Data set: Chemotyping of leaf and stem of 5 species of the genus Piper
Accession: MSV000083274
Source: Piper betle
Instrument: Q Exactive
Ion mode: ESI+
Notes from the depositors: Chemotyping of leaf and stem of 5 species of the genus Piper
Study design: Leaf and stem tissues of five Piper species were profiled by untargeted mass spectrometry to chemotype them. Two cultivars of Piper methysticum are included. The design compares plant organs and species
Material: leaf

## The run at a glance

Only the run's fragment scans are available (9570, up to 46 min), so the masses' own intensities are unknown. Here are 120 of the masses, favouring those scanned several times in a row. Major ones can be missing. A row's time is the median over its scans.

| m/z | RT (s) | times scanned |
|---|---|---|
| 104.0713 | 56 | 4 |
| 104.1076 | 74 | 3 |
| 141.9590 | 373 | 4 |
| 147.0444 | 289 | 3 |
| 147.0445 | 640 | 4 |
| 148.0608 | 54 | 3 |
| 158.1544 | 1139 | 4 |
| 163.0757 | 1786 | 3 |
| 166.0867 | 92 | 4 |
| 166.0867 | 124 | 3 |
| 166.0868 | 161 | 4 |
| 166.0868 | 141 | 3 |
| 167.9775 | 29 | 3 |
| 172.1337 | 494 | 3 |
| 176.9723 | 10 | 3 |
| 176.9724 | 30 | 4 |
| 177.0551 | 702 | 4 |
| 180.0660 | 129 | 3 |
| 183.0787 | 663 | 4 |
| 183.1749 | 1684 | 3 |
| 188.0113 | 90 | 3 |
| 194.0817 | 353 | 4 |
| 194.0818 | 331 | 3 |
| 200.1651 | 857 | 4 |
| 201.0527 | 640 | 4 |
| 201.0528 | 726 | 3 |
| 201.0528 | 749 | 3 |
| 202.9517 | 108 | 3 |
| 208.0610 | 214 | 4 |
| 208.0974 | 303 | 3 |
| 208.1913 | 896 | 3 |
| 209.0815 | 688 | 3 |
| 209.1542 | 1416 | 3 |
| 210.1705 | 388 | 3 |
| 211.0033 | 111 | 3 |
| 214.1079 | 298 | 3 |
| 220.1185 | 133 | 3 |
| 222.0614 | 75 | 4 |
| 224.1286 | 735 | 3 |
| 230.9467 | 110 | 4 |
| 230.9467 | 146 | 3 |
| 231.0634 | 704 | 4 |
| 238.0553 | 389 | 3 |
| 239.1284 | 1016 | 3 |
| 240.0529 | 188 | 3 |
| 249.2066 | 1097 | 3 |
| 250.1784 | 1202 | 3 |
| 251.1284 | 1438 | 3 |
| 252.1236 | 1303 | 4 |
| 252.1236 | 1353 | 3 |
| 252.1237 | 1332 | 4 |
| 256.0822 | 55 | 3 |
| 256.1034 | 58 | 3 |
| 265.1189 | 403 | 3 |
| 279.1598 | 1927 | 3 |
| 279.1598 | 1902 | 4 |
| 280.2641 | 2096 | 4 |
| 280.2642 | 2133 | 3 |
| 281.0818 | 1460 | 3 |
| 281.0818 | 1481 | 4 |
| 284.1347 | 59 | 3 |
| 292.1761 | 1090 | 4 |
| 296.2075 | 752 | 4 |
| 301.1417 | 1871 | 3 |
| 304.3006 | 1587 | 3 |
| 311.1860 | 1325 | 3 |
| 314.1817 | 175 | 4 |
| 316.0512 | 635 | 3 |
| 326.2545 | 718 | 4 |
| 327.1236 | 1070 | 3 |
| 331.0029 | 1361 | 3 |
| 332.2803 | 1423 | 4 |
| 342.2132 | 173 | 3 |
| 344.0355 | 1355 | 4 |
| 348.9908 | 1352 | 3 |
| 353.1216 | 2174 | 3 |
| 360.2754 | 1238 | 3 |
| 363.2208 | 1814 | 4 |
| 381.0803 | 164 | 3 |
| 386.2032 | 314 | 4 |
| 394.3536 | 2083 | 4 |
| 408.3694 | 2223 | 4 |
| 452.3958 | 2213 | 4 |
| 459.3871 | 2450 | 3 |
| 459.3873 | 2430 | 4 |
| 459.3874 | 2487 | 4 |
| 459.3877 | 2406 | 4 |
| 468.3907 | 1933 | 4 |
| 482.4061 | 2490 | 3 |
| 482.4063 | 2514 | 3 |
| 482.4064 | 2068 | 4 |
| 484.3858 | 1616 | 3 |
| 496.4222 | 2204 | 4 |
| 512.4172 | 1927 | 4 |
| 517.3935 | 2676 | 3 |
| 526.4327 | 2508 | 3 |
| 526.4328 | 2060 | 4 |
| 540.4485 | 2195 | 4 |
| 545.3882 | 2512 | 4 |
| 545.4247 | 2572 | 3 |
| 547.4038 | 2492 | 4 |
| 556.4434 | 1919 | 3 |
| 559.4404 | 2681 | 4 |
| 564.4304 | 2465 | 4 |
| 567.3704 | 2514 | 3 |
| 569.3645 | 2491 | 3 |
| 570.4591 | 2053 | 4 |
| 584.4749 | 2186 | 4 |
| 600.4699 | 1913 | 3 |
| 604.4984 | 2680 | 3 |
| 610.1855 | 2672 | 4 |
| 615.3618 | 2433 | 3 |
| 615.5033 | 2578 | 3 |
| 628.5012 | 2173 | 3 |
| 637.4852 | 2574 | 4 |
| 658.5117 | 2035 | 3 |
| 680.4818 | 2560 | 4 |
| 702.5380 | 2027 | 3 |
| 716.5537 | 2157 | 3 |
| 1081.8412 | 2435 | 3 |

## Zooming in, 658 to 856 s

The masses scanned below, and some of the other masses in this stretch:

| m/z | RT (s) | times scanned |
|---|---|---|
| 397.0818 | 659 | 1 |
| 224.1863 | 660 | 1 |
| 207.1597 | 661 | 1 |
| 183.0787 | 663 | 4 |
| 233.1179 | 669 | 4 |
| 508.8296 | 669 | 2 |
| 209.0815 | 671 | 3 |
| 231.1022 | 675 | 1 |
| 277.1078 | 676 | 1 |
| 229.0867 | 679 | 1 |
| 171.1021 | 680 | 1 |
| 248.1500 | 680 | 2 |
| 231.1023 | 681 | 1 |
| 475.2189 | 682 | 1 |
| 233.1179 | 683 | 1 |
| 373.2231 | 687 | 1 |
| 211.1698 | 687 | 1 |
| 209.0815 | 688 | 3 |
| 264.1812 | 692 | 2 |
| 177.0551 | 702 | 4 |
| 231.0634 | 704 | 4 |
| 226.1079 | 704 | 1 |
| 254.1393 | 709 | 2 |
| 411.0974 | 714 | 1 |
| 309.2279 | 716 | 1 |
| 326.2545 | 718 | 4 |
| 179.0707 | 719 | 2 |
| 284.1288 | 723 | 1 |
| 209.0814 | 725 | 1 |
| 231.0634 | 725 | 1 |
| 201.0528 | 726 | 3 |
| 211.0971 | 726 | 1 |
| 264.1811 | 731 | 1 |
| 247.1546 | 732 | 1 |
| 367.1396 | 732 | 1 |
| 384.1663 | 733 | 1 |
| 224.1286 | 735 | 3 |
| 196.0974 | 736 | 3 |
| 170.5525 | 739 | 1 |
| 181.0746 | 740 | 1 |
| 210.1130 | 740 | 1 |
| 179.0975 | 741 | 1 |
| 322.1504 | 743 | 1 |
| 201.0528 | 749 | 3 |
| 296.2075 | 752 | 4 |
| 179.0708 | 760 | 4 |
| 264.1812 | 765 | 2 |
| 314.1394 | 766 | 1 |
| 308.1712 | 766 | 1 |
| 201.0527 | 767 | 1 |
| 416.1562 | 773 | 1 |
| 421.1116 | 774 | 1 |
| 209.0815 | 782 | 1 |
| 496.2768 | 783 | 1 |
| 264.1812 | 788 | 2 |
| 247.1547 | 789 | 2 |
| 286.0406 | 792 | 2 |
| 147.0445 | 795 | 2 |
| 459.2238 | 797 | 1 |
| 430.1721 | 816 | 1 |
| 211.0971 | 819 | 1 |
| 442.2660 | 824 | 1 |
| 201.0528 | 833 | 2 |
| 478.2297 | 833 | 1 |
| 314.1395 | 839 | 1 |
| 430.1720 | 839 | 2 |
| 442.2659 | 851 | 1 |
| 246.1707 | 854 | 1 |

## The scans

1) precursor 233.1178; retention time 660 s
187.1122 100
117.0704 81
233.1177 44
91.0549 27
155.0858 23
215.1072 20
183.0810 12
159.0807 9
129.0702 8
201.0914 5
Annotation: Level 2: Dihydrokavain | C14H16O3 | [M+H]+ | C1(CCc2ccccc2)CC(OC)=CC(=O)O1.
Annotated peaks:
- 91.0549 = C7H7+ benzyl/tropylium
- 117.0704 = C9H9+
- 129.0702 = C10H9+
- 155.0858 = C12H11+
- 159.0807 = C11H11O+
- 183.0810 = C13H11O+
- 187.1122 = C13H15O+
- 201.0914 = C13H13O2+
- 215.1072 = C14H15O2+
- 233.1177 = C14H17O3+ (precursor)

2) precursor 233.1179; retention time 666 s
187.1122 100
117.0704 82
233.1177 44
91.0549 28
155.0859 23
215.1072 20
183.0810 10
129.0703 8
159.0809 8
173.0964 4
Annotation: Neutral formula C14H16O3 ([M+H]+); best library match Dihydrokavain, SMILES COC1=CC(=O)OC(CCc2ccccc2)C1.
Annotated peaks:
- 91.0549 = C7H7+ benzyl/tropylium
- 117.0704 = C9H9+
- 129.0703 = C10H9+
- 155.0859 = C12H11+
- 159.0809 = C11H11O+
- 173.0964 = C12H13O+
- 183.0810 = C13H11O+
- 187.1122 = C13H15O+
- 215.1072 = C14H15O2+
- 233.1177 = C14H17O3+ (precursor)

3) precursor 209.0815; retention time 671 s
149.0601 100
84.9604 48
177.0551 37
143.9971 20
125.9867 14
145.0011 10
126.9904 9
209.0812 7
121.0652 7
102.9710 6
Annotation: Ion formula C11H13O4+; adduct and structure open. Confidence 1.00.
Annotated peaks:
- 121.0652 = C8H9O+
- 149.0601 = C9H9O2+
- 177.0551 = C10H9O3+
- 209.0812 = C11H13O4+ (precursor)

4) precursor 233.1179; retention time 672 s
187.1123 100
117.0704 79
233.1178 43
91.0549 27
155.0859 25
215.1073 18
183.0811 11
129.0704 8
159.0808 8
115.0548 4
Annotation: C14H16O3, seen as [M+H]+. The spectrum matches Dihydrokavain, COC1=CC(=O)OC(CCc2ccccc2)C1 (MSI level 2).
Annotated peaks:
- 91.0549 = C7H7+ benzyl/tropylium
- 115.0548 = C9H7+
- 117.0704 = C9H9+
- 129.0704 = C10H9+
- 155.0859 = C12H11+
- 159.0808 = C11H11O+
- 183.0811 = C13H11O+
- 187.1123 = C13H15O+
- 215.1073 = C14H15O2+
- 233.1178 = C14H17O3+ (precursor)

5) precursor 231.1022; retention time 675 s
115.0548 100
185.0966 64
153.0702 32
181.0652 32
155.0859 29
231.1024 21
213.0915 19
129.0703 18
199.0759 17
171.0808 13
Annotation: Level 2: Kawain | C14H14O3 | [M+H]+ | COC1=CC(=O)OC(C=Cc2ccccc2)C1.
Annotated peaks:
- 115.0548 = C9H7+
- 129.0703 = C10H9+
- 153.0702 = C12H9+
- 155.0859 = C12H11+
- 171.0808 = C12H11O+
- 181.0652 = C13H9O+
- 185.0966 = C13H13O+
- 199.0759 = C13H11O2+
- 213.0915 = C14H13O2+
- 231.1024 = C14H15O3+ (precursor)

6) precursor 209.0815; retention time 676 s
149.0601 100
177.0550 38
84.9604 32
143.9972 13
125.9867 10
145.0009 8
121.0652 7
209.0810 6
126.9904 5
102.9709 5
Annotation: Ion formula C11H13O4+; adduct and structure open. Confidence 1.00.
Annotated peaks:
- 121.0652 = C8H9O+
- 149.0601 = C9H9O2+
- 177.0550 = C10H9O3+
- 209.0810 = C11H13O4+ (precursor)

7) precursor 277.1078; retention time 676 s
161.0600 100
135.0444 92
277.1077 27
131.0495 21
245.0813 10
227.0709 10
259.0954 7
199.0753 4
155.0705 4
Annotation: [M+H]+, C15H16O5, COC1=CC(=O)OC(CCc2ccc3c(c2)OCO3)C1, 7,8-dihydromethysticin [level 2] A positional isomer or stereoisomer could give the same spectrum.
Annotated peaks:
- 131.0495 = C9H7O+
- 135.0444 = C8H7O2+ methylenedioxybenzyl or methoxybenzoyl
- 155.0705 = C8H11O3+ (piece *CCC1CC(OC)=CC(=O)O1)
- 161.0600 = C10H9O2+
- 199.0753 = C13H11O2+
- 227.0709 = C14H11O3+
- 245.0813 = C14H13O4+
- 277.1077 = C15H17O5+ (precursor)

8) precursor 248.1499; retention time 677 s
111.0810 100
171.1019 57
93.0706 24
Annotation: Ion C11H22NO5+, likely [M+NH4]+ of C11H18O5; structure open. Confidence 0.99.
Candidates for C11H18O5 [M+NH4]+, with the chance of each:
- [(2S,3R,6S)-3-acetyloxy-6-methyloxan-2-yl]methyl acetate, CC(=O)OCC1OC(C)CCC1OC(C)=O 6%
- CC(=O)OC1CC(C)OC(C)C1OC(C)=O (in silico) 3%
- [(2S,4R)-4-acetyloxy-6-methyloxan-2-yl]methyl acetate, CC(=O)OCC1CC(OC(C)=O)CC(C)O1 3%
- not listed 88%
Annotated peaks:
- 93.0706 = C7H9+
- 111.0810 = C7H11O+
- 171.1019 = C9H15O3+

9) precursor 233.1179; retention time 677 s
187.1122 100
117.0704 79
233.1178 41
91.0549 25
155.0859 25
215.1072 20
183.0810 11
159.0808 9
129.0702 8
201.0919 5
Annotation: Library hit: Dihydrokavain; C14H16O3; [M+H]+; COC1=CC(=O)OC(CCc2ccccc2)C1. No standard was run, so an isomer is possible.
Annotated peaks:
- 91.0549 = C7H7+ benzyl/tropylium
- 117.0704 = C9H9+
- 129.0702 = C10H9+
- 155.0859 = C12H11+
- 159.0808 = C11H11O+
- 183.0810 = C13H11O+
- 187.1122 = C13H15O+
- 201.0919 = C13H13O2+
- 215.1072 = C14H15O2+
- 233.1178 = C14H17O3+ (precursor)

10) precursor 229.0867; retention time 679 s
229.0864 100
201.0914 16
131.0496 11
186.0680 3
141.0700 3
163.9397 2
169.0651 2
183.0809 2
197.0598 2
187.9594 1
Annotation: Level 2: Desmethoxyyangonin | C14H12O3 | [M+H]+ | COc1cc(C=Cc2ccccc2)oc(=O)c1.
Annotated peaks:
- 131.0496 = C9H7O+
- 141.0700 = C11H9+
- 169.0651 = C12H9O+
- 183.0809 = C13H11O+
- 186.0680 = C12H10O2+•
- 197.0598 = C13H9O2+
- 201.0914 = C13H13O2+
- 229.0864 = C14H13O3+ (precursor)

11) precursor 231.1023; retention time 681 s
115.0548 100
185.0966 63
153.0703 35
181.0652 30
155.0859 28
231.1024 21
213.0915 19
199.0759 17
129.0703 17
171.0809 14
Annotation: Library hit: Kawain; C14H14O3; [M+H]+; COC1=CC(=O)OC(C=Cc2ccccc2)C1.
Annotated peaks:
- 115.0548 = C9H7+
- 129.0703 = C10H9+
- 153.0703 = C12H9+
- 155.0859 = C12H11+
- 171.0809 = C12H11O+
- 181.0652 = C13H9O+
- 185.0966 = C13H13O+
- 199.0759 = C13H11O2+
- 213.0915 = C14H13O2+
- 231.1024 = C14H15O3+ (precursor)

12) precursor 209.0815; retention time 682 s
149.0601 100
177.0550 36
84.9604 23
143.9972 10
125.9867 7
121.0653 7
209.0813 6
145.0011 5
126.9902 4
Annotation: Ion formula C11H13O4+; adduct and structure open. Confidence 1.00.
Annotated peaks:
- 121.0653 = C8H9O+
- 149.0601 = C9H9O2+
- 177.0550 = C10H9O3+
- 209.0813 = C11H13O4+ (precursor)

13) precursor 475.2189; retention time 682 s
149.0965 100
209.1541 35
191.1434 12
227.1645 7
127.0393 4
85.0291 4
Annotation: Ion formula C22H35O11+; adduct and structure open. Confidence 0.92.
Annotated peaks:
- 85.0291 = C4H5O2+
- 127.0393 = C6H7O3+
- 149.0965 = C10H13O+
- 191.1434 = C13H19O+
- 209.1541 = C13H21O2+
- 227.1645 = C13H23O3+

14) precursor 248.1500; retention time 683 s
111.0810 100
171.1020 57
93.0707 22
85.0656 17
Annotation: Ion C11H22NO5+, likely [M+NH4]+ of C11H18O5; structure open. Confidence 0.98. Class: Carboxylic acids and derivatives.
Candidates for C11H18O5 [M+NH4]+, with the chance of each:
- [(2S,3R,6S)-3-acetyloxy-6-methyloxan-2-yl]methyl acetate, CC(=O)OCC1OC(C)CCC1OC(C)=O 6%
- CC(=O)OC1CC(C)OC(C)C1OC(C)=O (in silico) 3%
- [(2S,4R)-4-acetyloxy-6-methyloxan-2-yl]methyl acetate, CC(=O)OCC1CC(OC(C)=O)CC(C)O1 3%
- not listed 88%
Annotated peaks:
- 85.0656 = C5H9O+
- 93.0707 = C7H9+
- 111.0810 = C7H11O+
- 171.1020 = C9H15O3+

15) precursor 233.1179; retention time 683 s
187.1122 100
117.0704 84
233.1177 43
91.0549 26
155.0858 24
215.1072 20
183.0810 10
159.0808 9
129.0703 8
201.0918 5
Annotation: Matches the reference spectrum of Dihydrokavain. Formula C14H16O3, ion [M+H]+, structure COC1=CC(=O)OC(CCc2ccccc2)C1.
Annotated peaks:
- 91.0549 = C7H7+ benzyl/tropylium
- 117.0704 = C9H9+
- 129.0703 = C10H9+
- 155.0858 = C12H11+
- 159.0808 = C11H11O+
- 183.0810 = C13H11O+
- 187.1122 = C13H15O+
- 201.0918 = C13H13O2+
- 215.1072 = C14H15O2+
- 233.1177 = C14H17O3+ (precursor)

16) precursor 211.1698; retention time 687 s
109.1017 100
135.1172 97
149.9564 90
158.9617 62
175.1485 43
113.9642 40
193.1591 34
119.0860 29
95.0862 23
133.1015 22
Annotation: Ion formula C13H23O2+; adduct and structure open. Possibly formed in the source. Confidence 1.00.
Annotated peaks:
- 95.0862 = C7H11+
- 109.1017 = C8H13+
- 133.1015 = C10H13+
- 135.1172 = C10H15+
- 175.1485 = C13H19+
- 193.1591 = C13H21O+

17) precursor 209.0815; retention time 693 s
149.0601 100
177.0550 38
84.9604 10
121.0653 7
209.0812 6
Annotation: Ion formula C11H13O4+; adduct and structure open. Confidence 1.00.
Annotated peaks:
- 121.0653 = C8H9O+
- 149.0601 = C9H9O2+
- 177.0550 = C10H9O3+
- 209.0812 = C11H13O4+ (precursor)

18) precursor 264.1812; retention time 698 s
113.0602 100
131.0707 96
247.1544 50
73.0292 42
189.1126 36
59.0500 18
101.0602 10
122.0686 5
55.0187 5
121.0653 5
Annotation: Ion C12H26NO5+, likely [M+NH4]+ of C12H22O5; structure open. Confidence 0.92.
Annotated peaks:
- 55.0187 = C3H3O+
- 59.0500 = C3H7O+
- 73.0292 = C3H5O2+
- 101.0602 = C5H9O2+
- 113.0602 = C6H9O2+
- 121.0653 = C8H9O+
- 131.0707 = C6H11O3+
- 189.1126 = C9H17O4+
- 247.1544 = C12H23O5+

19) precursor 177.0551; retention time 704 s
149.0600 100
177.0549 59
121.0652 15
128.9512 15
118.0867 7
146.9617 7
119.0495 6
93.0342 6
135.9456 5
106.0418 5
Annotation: Ion formula C10H9O3+; adduct and structure open. Confidence 1.00.
Annotated peaks:
- 93.0342 = C6H5O+
- 119.0495 = C8H7O+
- 121.0652 = C8H9O+
- 149.0600 = C9H9O2+
- 177.0549 = C10H9O3+ (precursor)

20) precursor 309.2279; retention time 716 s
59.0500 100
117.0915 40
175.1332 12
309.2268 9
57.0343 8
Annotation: Ion formula C15H33O6+; adduct and structure open. Confidence 1.00.
Annotated peaks:
- 57.0343 = C3H5O+
- 59.0500 = C3H7O+
- 117.0915 = C6H13O2+
- 175.1332 = C9H19O3+
- 309.2268 = C15H33O6+ (precursor)

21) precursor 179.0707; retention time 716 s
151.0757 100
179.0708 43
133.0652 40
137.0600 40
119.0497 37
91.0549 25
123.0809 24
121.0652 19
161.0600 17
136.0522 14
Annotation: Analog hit: 7,8-dihydroxy-3,5,7-trimethyl-8H-isochromen-6-one | CC1=CC2=C(C)C(=O)C(C)(O)C(O)C2=CO1 | [M+H-H2O]+ | delta -26.0157 | -C2H2. 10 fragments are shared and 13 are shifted. Ion formula C10H11O3+. Treat the relationship as a lead only.
Annotated peaks:
- 91.0549 = C7H7+
- 119.0497 = C8H7O+
- 121.0652 = C8H9O+
- 123.0809 = C8H11O+
- 133.0652 = C9H9O+
- 136.0522 = C8H8O2+•
- 137.0600 = C8H9O2+
- 151.0757 = C9H11O2+
- 161.0600 = C10H9O2+
- 179.0708 = C10H11O3+ (precursor)

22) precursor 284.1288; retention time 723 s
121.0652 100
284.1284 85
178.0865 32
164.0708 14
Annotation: Ion formula C17H18NO3+; adduct and structure open. Confidence 0.99.
Annotated peaks:
- 121.0652 = C8H9O+
- 164.0708 = C9H10NO2+
- 178.0865 = C10H12NO2+
- 284.1284 = C17H18NO3+ (precursor)

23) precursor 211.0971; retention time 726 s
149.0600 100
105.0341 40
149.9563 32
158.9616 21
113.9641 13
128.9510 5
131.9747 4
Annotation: Ion C11H15O4+, likely [M+H]+ of C11H14O4; structure open. Confidence 0.94.
Candidates for C11H14O4 [M+H]+, with the chance of each:
- 2-(2-Hydroxyethoxy)ethyl benzoate, O=C(OCCOCCO)c1ccccc1 43%
- not listed 57%
Annotated peaks:
- 105.0341 = C7H5O+
- 149.0600 = C9H9O2+

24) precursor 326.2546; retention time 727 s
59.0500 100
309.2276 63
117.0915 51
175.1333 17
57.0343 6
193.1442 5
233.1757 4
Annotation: [M+NH4]+ of C15H32O6, probably PPG (5), CC(O)COC(C)COC(C)COC(C)COC(C)CO. Confidence 0.70.
Candidates for C15H32O6 [M+NH4]+, with the chance of each:
- PPG (5), CC(O)COC(C)COC(C)COC(C)COC(C)CO 70%
- OCCCOCCCOCCCOCCCOCCCO 9%
- CC(O)COCC(C)OC(C)COCC(C)OC(C)CO 3%
- not listed 18%
Annotated peaks:
- 57.0343 = C3H5O+
- 59.0500 = C3H7O+
- 117.0915 = C6H13O2+
- 175.1333 = C9H19O3+
- 193.1442 = C9H21O4+
- 233.1757 = C12H25O4+
- 309.2276 = C15H33O6+

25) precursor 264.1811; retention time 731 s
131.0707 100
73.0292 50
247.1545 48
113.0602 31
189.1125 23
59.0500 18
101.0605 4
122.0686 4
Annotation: Ion C12H26NO5+, likely [M+NH4]+ of C12H22O5; structure open. Confidence 0.96.
Candidates for C12H22O5 [M+NH4]+, with the chance of each:
- O=C1CCOCCCOCCCOCCCO1 (in silico) 15%
- not listed 85%
Annotated peaks:
- 59.0500 = C3H7O+
- 73.0292 = C3H5O2+
- 101.0605 = C5H9O2+
- 113.0602 = C6H9O2+
- 131.0707 = C6H11O3+
- 189.1125 = C9H17O4+
- 247.1545 = C12H23O5+

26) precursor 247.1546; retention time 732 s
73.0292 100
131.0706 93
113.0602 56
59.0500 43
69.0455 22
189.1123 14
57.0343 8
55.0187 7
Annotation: Appears at about the same time as scan 25, and the two masses fit one molecule, C12H22O5, as [M+NH4]+ there and [M+H]+ here. That would make the ion C12H23O5+.
Annotated peaks:
- 55.0187 = C3H3O+
- 57.0343 = C3H5O+
- 59.0500 = C3H7O+
- 73.0292 = C3H5O2+
- 113.0602 = C6H9O2+
- 131.0706 = C6H11O3+
- 189.1123 = C9H17O4+

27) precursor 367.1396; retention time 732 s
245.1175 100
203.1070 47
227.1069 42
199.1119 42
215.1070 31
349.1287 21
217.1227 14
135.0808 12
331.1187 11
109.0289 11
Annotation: Ion C18H23O8+, likely [M+H]+ of C18H22O8; structure open. Confidence 0.99.
Annotated peaks:
- 109.0289 = C6H5O2+
- 135.0808 = C9H11O+
- 199.1119 = C14H15O+
- 203.1070 = C13H15O2+
- 215.1070 = C14H15O2+
- 217.1227 = C14H17O2+
- 227.1069 = C15H15O2+
- 245.1175 = C15H17O3+
- 331.1187 = C18H19O6+
- 349.1287 = C18H21O7+

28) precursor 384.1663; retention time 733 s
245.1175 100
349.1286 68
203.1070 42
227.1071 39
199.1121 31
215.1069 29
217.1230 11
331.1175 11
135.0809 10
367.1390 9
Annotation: Appears at about the same time as scan 27, and the two masses fit one molecule, C18H22O8, as [M+H]+ there and [M+NH4]+ here. That would make the ion C18H26NO8+.
Annotated peaks:
- 135.0809 = C9H11O+
- 199.1121 = C14H15O+
- 203.1070 = C13H15O2+
- 215.1069 = C14H15O2+
- 217.1230 = C14H17O2+
- 227.1071 = C15H15O2+
- 245.1175 = C15H17O3+
- 331.1175 = C18H19O6+
- 349.1286 = C18H21O7+
- 367.1390 = C18H23O8+

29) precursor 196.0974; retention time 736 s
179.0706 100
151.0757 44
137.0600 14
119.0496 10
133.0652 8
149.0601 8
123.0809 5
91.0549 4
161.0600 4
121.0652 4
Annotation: Ion formula C10H14NO3+; adduct and structure open. Confidence 1.00.
Annotated peaks:
- 91.0549 = C7H7+
- 119.0496 = C8H7O+
- 121.0652 = C8H9O+
- 123.0809 = C8H11O+
- 133.0652 = C9H9O+
- 137.0600 = C8H9O2+
- 149.0601 = C9H9O2+
- 151.0757 = C9H11O2+
- 161.0600 = C10H9O2+
- 179.0706 = C10H11O3+

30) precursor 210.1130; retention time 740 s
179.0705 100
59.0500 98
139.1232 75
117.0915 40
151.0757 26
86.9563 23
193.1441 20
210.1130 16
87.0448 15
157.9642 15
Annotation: Ion formula C11H16NO3+; adduct and structure open. Confidence 0.97.
Annotated peaks:
- 59.0500 = C3H7O+
- 87.0448 = C4H7O2+
- 117.0915 = C6H13O2+
- 151.0757 = C9H11O2+
- 179.0705 = C10H11O3+
- 210.1130 = C11H16NO3+ (precursor)

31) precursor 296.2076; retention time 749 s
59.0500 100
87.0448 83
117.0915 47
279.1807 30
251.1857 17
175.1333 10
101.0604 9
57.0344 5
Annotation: Ion C13H30NO6+, likely [M+NH4]+ of C13H26O6; structure open. Confidence 1.00.
Candidates for C13H26O6 [M+NH4]+, with the chance of each:
- CC(O)COC(C)COC(C)COC(C)COC=O (in silico) 9%
- O=COCCCOCCCOCCCOCCCO (in silico) 3%
- CC(COC(C)COC(C)COC(C)CO)OC=O (in silico) 3%
- not listed 85%
Annotated peaks:
- 57.0344 = C3H5O+
- 59.0500 = C3H7O+
- 87.0448 = C4H7O2+
- 101.0604 = C5H9O2+
- 117.0915 = C6H13O2+
- 175.1333 = C9H19O3+
- 251.1857 = C12H27O5+
- 279.1807 = C13H27O6+

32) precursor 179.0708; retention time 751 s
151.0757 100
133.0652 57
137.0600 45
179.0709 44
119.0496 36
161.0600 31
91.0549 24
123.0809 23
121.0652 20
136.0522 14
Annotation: Level 3: related to the [M+H-H2O]+ ion of 7,8-dihydroxy-3,5,7-trimethyl-8H-isochromen-6-one, CC1=CC2=C(C)C(=O)C(C)(O)C(O)C2=CO1, with -C2H2 (-26.0157 Da). 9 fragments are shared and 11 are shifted. Ion formula C10H11O3+. Treat the relationship as a lead only.
Annotated peaks:
- 91.0549 = C7H7+
- 119.0496 = C8H7O+
- 121.0652 = C8H9O+
- 123.0809 = C8H11O+
- 133.0652 = C9H9O+
- 136.0522 = C8H8O2+•
- 137.0600 = C8H9O2+
- 151.0757 = C9H11O2+
- 161.0600 = C10H9O2+
- 179.0709 = C10H11O3+ (precursor)

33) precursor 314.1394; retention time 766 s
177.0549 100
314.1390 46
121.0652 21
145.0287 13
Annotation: Ion formula C18H20NO4+; adduct and structure open. Confidence 1.00.
Annotated peaks:
- 121.0652 = C8H9O+
- 145.0287 = C9H5O2+
- 177.0549 = C10H9O3+
- 314.1390 = C18H20NO4+ (precursor)

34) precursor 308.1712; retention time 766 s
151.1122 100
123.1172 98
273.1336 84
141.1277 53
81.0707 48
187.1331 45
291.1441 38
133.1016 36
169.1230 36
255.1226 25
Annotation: Ion C13H26NO7+, likely [M+NH4]+ of C13H22O7; structure open. Confidence 0.99.
Candidates for C13H22O7 [M+NH4]+, with the chance of each:
- O=C(O)CC(=O)OCCCCCCCCC(O)C(=O)O (in silico) 12%
- not listed 88%
Annotated peaks:
- 81.0707 = C6H9+
- 123.1172 = C9H15+
- 133.1016 = C10H13+
- 141.1277 = C9H17O+
- 151.1122 = C10H15O+
- 169.1230 = C10H17O2+
- 187.1331 = C10H19O3+
- 255.1226 = C13H19O5+
- 273.1336 = C13H21O6+
- 291.1441 = C13H23O7+

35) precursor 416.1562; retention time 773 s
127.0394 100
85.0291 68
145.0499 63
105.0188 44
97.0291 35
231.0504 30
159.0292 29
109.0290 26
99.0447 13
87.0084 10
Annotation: Ion C18H26NO10+, likely [M+NH4]+ of C18H22O10; structure open. Confidence 0.99.
Annotated peaks:
- 85.0291 = C4H5O2+
- 87.0084 = C3H3O3+
- 97.0291 = C5H5O2+
- 99.0447 = C5H7O2+
- 105.0188 = C3H5O4+
- 109.0290 = C6H5O2+
- 127.0394 = C6H7O3+
- 145.0499 = C6H9O4+
- 159.0292 = C6H7O5+
- 231.0504 = C9H11O7+

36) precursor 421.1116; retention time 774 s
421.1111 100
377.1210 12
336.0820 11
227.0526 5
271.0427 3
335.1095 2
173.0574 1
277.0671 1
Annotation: Elutes with scan 35, and together they fit one molecule, C18H22O10, as [M+NH4]+ there and [M+Na]+ here. That would make the ion C18H22NaO10+.
Annotated peaks:
- 173.0574 = C9H10NaO2+
- 227.0526 = C8H12NaO6+
- 271.0427 = C9H12NaO8+
- 336.0820 = C14H17NaO8+•
- 377.1210 = C17H22NaO8+
- 421.1111 = C18H22NaO10+ (precursor)

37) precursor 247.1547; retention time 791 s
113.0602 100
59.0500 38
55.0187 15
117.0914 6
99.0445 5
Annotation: Ion C12H23O5+, likely [M+H]+ of C12H22O5; structure open. Confidence 0.98.
Annotated peaks:
- 55.0187 = C3H3O+
- 59.0500 = C3H7O+
- 99.0445 = C5H7O2+
- 113.0602 = C6H9O2+
- 117.0914 = C6H13O2+

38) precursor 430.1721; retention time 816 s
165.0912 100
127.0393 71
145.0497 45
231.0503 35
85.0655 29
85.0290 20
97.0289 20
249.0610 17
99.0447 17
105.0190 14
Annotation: Ion C19H28NO10+, likely [M+NH4]+ of C19H24O10; structure open. Confidence 0.99.
Candidates for C19H24O10 [M+NH4]+, with the chance of each:
- C=CCc1ccc(OC2OC(COC(=O)CC(=O)O)C(O)C(O)C2O)c(OC)c1 47%
- not listed 53%
Annotated peaks:
- 85.0290 = C4H5O2+
- 85.0655 = C5H9O+
- 97.0289 = C5H5O2+
- 99.0447 = C5H7O2+
- 105.0190 = C3H5O4+
- 127.0393 = C6H7O3+
- 145.0497 = C6H9O4+
- 165.0912 = C10H13O2+
- 231.0503 = C9H11O7+
- 249.0610 = C9H13O8+

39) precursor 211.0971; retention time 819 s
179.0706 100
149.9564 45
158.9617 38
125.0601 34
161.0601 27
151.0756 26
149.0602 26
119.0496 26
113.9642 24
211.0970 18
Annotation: Ion C11H15O4+, likely [M+H]+ of C11H14O4; structure open. Confidence 0.91.
Candidates for C11H14O4 [M+H]+, with the chance of each:
- Dimethyl carbate, COC(=O)C1C2C=CC(C2)C1C(=O)OC 27%
- COC(=O)C1=COC(OC)C2CC=CC12 9%
- COC(=O)C=CC1CC1C=CC(=O)OC 4%
- not listed 60%
Annotated peaks:
- 119.0496 = C8H7O+
- 125.0601 = C7H9O2+
- 149.0602 = C9H9O2+
- 151.0756 = C9H11O2+
- 161.0601 = C10H9O2+
- 179.0706 = C10H11O3+
- 211.0970 = C11H15O4+ (precursor)

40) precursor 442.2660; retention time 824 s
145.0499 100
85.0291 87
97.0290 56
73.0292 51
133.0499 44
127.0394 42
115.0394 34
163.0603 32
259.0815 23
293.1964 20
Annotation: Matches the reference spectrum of 2-octoxy-6-[[(2S,3R,4S,5R)-3,4,5-trihydroxyoxan-2-yl]oxymethyl]oxane-3,4,5-triol. Formula C19H36O10, ion [M+NH4]+, structure CCCCCCCCOC1OC(COC2OCC(O)C(O)C2O)C(O)C(O)C1O. No standard was run, so an isomer is possible.
Annotated peaks:
- 73.0292 = C3H5O2+
- 85.0291 = C4H5O2+
- 97.0290 = C5H5O2+
- 115.0394 = C5H7O3+
- 127.0394 = C6H7O3+
- 133.0499 = C5H9O4+
- 145.0499 = C6H9O4+
- 163.0603 = C6H11O5+
- 293.1964 = C14H29O6+

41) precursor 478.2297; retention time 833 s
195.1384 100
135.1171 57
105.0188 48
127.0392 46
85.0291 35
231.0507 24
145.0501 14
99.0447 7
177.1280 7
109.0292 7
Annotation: Ion C21H36NO11+, likely [M+NH4]+ of C21H32O11; structure open. Confidence 0.96.
Candidates for C21H32O11 [M+NH4]+, with the chance of each:
- CCC=CCC1C(CC(=O)O)CCC1OC1OC(COC(=O)CC(=O)O)C(O)C(O)C1O (in silico) 12%
- not listed 88%
Annotated peaks:
- 85.0291 = C4H5O2+
- 99.0447 = C5H7O2+
- 105.0188 = C3H5O4+
- 109.0292 = C6H5O2+
- 127.0392 = C6H7O3+
- 135.1171 = C10H15+
- 145.0501 = C6H9O4+
- 177.1280 = C12H17O+
- 195.1384 = C12H19O2+
- 231.0507 = C9H11O7+

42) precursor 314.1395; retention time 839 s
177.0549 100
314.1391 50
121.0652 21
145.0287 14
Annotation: Ion formula C18H20NO4+; adduct and structure open. Confidence 1.00.
Annotated peaks:
- 121.0652 = C8H9O+
- 145.0287 = C9H5O2+
- 177.0549 = C10H9O3+
- 314.1391 = C18H20NO4+ (precursor)

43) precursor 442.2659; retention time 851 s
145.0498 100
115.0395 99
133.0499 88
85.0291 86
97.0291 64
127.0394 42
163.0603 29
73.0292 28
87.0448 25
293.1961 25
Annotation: Level 2: 2-octoxy-6-[[(2S,3R,4S,5R)-3,4,5-trihydroxyoxan-2-yl]oxymethyl]oxane-3,4,5-triol | C19H36O10 | [M+NH4]+ | CCCCCCCCOC1OC(COC2OCC(O)C(O)C2O)C(O)C(O)C1O Isomers are not excluded.
Annotated peaks:
- 73.0292 = C3H5O2+
- 85.0291 = C4H5O2+
- 87.0448 = C4H7O2+
- 97.0291 = C5H5O2+
- 115.0395 = C5H7O3+
- 127.0394 = C6H7O3+
- 133.0499 = C5H9O4+
- 145.0498 = C6H9O4+
- 163.0603 = C6H11O5+
- 293.1961 = C14H29O6+

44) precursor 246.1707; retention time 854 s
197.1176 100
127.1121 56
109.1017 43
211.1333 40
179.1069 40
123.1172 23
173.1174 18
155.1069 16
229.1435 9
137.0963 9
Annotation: Ion formula C12H24NO4+; adduct and structure open. Confidence 1.00.
Annotated peaks:
- 109.1017 = C8H13+
- 123.1172 = C9H15+
- 127.1121 = C8H15O+
- 137.0963 = C9H13O+
- 155.1069 = C9H15O2+
- 173.1174 = C9H17O3+
- 179.1069 = C11H15O2+
- 197.1176 = C11H17O3+
- 211.1333 = C12H19O3+
- 229.1435 = C12H21O4+

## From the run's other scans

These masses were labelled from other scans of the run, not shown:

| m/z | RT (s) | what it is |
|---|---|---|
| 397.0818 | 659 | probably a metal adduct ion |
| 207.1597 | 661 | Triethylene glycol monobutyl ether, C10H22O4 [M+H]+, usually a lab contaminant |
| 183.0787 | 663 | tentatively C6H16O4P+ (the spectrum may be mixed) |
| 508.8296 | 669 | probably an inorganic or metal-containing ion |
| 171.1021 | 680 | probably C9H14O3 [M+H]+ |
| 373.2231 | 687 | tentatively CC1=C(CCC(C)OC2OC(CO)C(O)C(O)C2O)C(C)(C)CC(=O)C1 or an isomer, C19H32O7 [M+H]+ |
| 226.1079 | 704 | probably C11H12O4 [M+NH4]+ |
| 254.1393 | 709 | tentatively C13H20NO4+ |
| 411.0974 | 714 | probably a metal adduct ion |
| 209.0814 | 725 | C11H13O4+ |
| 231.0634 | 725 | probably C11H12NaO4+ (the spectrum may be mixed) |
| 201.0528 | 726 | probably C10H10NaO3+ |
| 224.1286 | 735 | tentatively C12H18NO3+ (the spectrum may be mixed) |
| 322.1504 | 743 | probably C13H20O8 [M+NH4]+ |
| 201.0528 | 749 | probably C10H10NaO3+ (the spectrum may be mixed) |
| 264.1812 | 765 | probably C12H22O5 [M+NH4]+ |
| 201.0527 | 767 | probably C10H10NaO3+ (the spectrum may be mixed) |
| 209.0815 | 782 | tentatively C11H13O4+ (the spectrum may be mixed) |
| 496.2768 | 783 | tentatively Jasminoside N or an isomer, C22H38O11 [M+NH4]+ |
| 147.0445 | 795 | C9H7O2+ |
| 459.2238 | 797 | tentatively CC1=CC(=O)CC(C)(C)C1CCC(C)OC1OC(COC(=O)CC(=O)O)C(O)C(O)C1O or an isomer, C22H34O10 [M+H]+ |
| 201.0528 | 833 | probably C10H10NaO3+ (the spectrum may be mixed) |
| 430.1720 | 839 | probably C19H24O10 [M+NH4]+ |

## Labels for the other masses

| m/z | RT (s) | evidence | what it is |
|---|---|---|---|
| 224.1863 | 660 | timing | probably [M+NH4]+ of the molecule that gives 207.1597 (Triethylene glycol monobutyl ether), usually a lab contaminant |
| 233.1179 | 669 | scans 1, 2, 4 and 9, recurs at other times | putatively Dihydrokavain, C14H16O3 [M+H]+ (perhaps background, or a peak's tail) |
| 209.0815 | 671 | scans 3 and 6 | C11H13O4+ |
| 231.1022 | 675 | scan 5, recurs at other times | putatively Kawain, C14H14O3 [M+H]+ (perhaps background, or a peak's tail) |
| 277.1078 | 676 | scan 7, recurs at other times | putatively 7,8-dihydromethysticin, C15H16O5 [M+H]+ (perhaps background, or a peak's tail) |
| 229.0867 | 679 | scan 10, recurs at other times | putatively Desmethoxyyangonin, C14H12O3 [M+H]+ (perhaps background, or a peak's tail) |
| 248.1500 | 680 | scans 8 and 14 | probably C11H18O5 [M+NH4]+ |
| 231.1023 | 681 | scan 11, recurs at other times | putatively Kawain, C14H14O3 [M+H]+ (perhaps background, or a peak's tail) |
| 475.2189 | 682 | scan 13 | C22H35O11+ |
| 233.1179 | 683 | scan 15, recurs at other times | putatively Dihydrokavain, C14H16O3 [M+H]+ (perhaps background, or a peak's tail) |
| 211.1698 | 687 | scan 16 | C13H23O2+ |
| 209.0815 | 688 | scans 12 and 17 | C11H13O4+ |
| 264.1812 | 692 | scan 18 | probably C12H22O5 [M+NH4]+ |
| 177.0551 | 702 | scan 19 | C10H9O3+ |
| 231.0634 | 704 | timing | probably [M+Na]+ of the molecule that gives 226.1079 (C11H12O4) |
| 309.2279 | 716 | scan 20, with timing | probably [M+H]+ of the molecule that gives 326.2545 (likely PPG (5)), usually a lab contaminant |
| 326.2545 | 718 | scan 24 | likely PPG (5), C15H32O6 [M+NH4]+, usually a lab contaminant |
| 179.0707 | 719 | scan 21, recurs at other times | C10H11O3+ (perhaps background, or a peak's tail) |
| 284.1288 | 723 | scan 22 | C17H18NO3+ |
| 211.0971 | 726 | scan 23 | probably C11H14O4 [M+H]+ |
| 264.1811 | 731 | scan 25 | probably C12H22O5 [M+NH4]+ |
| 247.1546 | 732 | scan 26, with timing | probably [M+H]+ of the molecule that gives 264.1811 (C12H22O5) |
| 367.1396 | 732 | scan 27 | probably C18H22O8 [M+H]+ |
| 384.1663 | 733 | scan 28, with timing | probably [M+NH4]+ of the molecule that gives 367.1396 (C18H22O8) |
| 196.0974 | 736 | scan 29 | C10H14NO3+ |
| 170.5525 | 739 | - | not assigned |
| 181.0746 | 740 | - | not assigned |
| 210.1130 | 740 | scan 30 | C11H16NO3+ |
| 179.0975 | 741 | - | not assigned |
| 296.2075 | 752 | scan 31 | probably C13H26O6 [M+NH4]+ |
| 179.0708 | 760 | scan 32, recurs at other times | C10H11O3+ (perhaps background, or a peak's tail) |
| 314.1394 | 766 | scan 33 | C18H20NO4+ |
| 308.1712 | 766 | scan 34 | probably C13H22O7 [M+NH4]+ |
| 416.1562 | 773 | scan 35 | probably C18H22O10 [M+NH4]+ |
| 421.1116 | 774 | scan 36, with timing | probably [M+Na]+ of the molecule that gives 416.1562 (C18H22O10) |
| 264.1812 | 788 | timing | probably [M+NH4]+ of the molecule that gives 247.1547 (C12H22O5) |
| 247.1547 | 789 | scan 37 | probably C12H22O5 [M+H]+ |
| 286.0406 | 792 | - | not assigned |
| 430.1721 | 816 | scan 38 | probably C19H24O10 [M+NH4]+ |
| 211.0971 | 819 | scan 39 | probably C11H14O4 [M+H]+ |
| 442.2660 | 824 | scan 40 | putatively 2-octoxy-6-[[(2S,3R,4S,5R)-3,4,5-trihydroxyoxan-2-yl]oxymethyl]oxane-3,4,5-triol or an isomer, C19H36O10 [M+NH4]+ |
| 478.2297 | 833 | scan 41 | probably C21H32O11 [M+NH4]+ |
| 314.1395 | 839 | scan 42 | C18H20NO4+ |
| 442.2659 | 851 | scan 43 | putatively 2-octoxy-6-[[(2S,3R,4S,5R)-3,4,5-trihydroxyoxan-2-yl]oxymethyl]oxane-3,4,5-triol or an isomer, C19H36O10 [M+NH4]+ |
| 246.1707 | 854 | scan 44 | C12H24NO4+ |

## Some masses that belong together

- At 661 s, 2 masses probably come from one molecule, Triethylene glycol monobutyl ether (C10H22O4), usually a lab contaminant: 207.1597 [M+H]+ and 224.1863 [M+NH4]+.
- At 704 s, 2 masses probably come from one molecule, C11H12O4: 226.1079 [M+NH4]+ and 231.0634 [M+Na]+.
- At 718 s, 2 masses probably come from one molecule, likely PPG (5) (C15H32O6), usually a lab contaminant: 326.2545 [M+NH4]+ and 309.2279 [M+H]+.
- At 731 s, 2 masses probably come from one molecule, C12H22O5: 264.1811 [M+NH4]+ and 247.1546 [M+H]+.
- At 732 s, 2 masses probably come from one molecule, C18H22O8: 367.1396 [M+H]+ and 384.1663 [M+NH4]+.
- At 773 s, 2 masses probably come from one molecule, C18H22O10: 416.1562 [M+NH4]+ and 421.1116 [M+Na]+.
- At 789 s, 2 masses probably come from one molecule, C12H22O5: 247.1547 [M+H]+ and 264.1812 [M+NH4]+.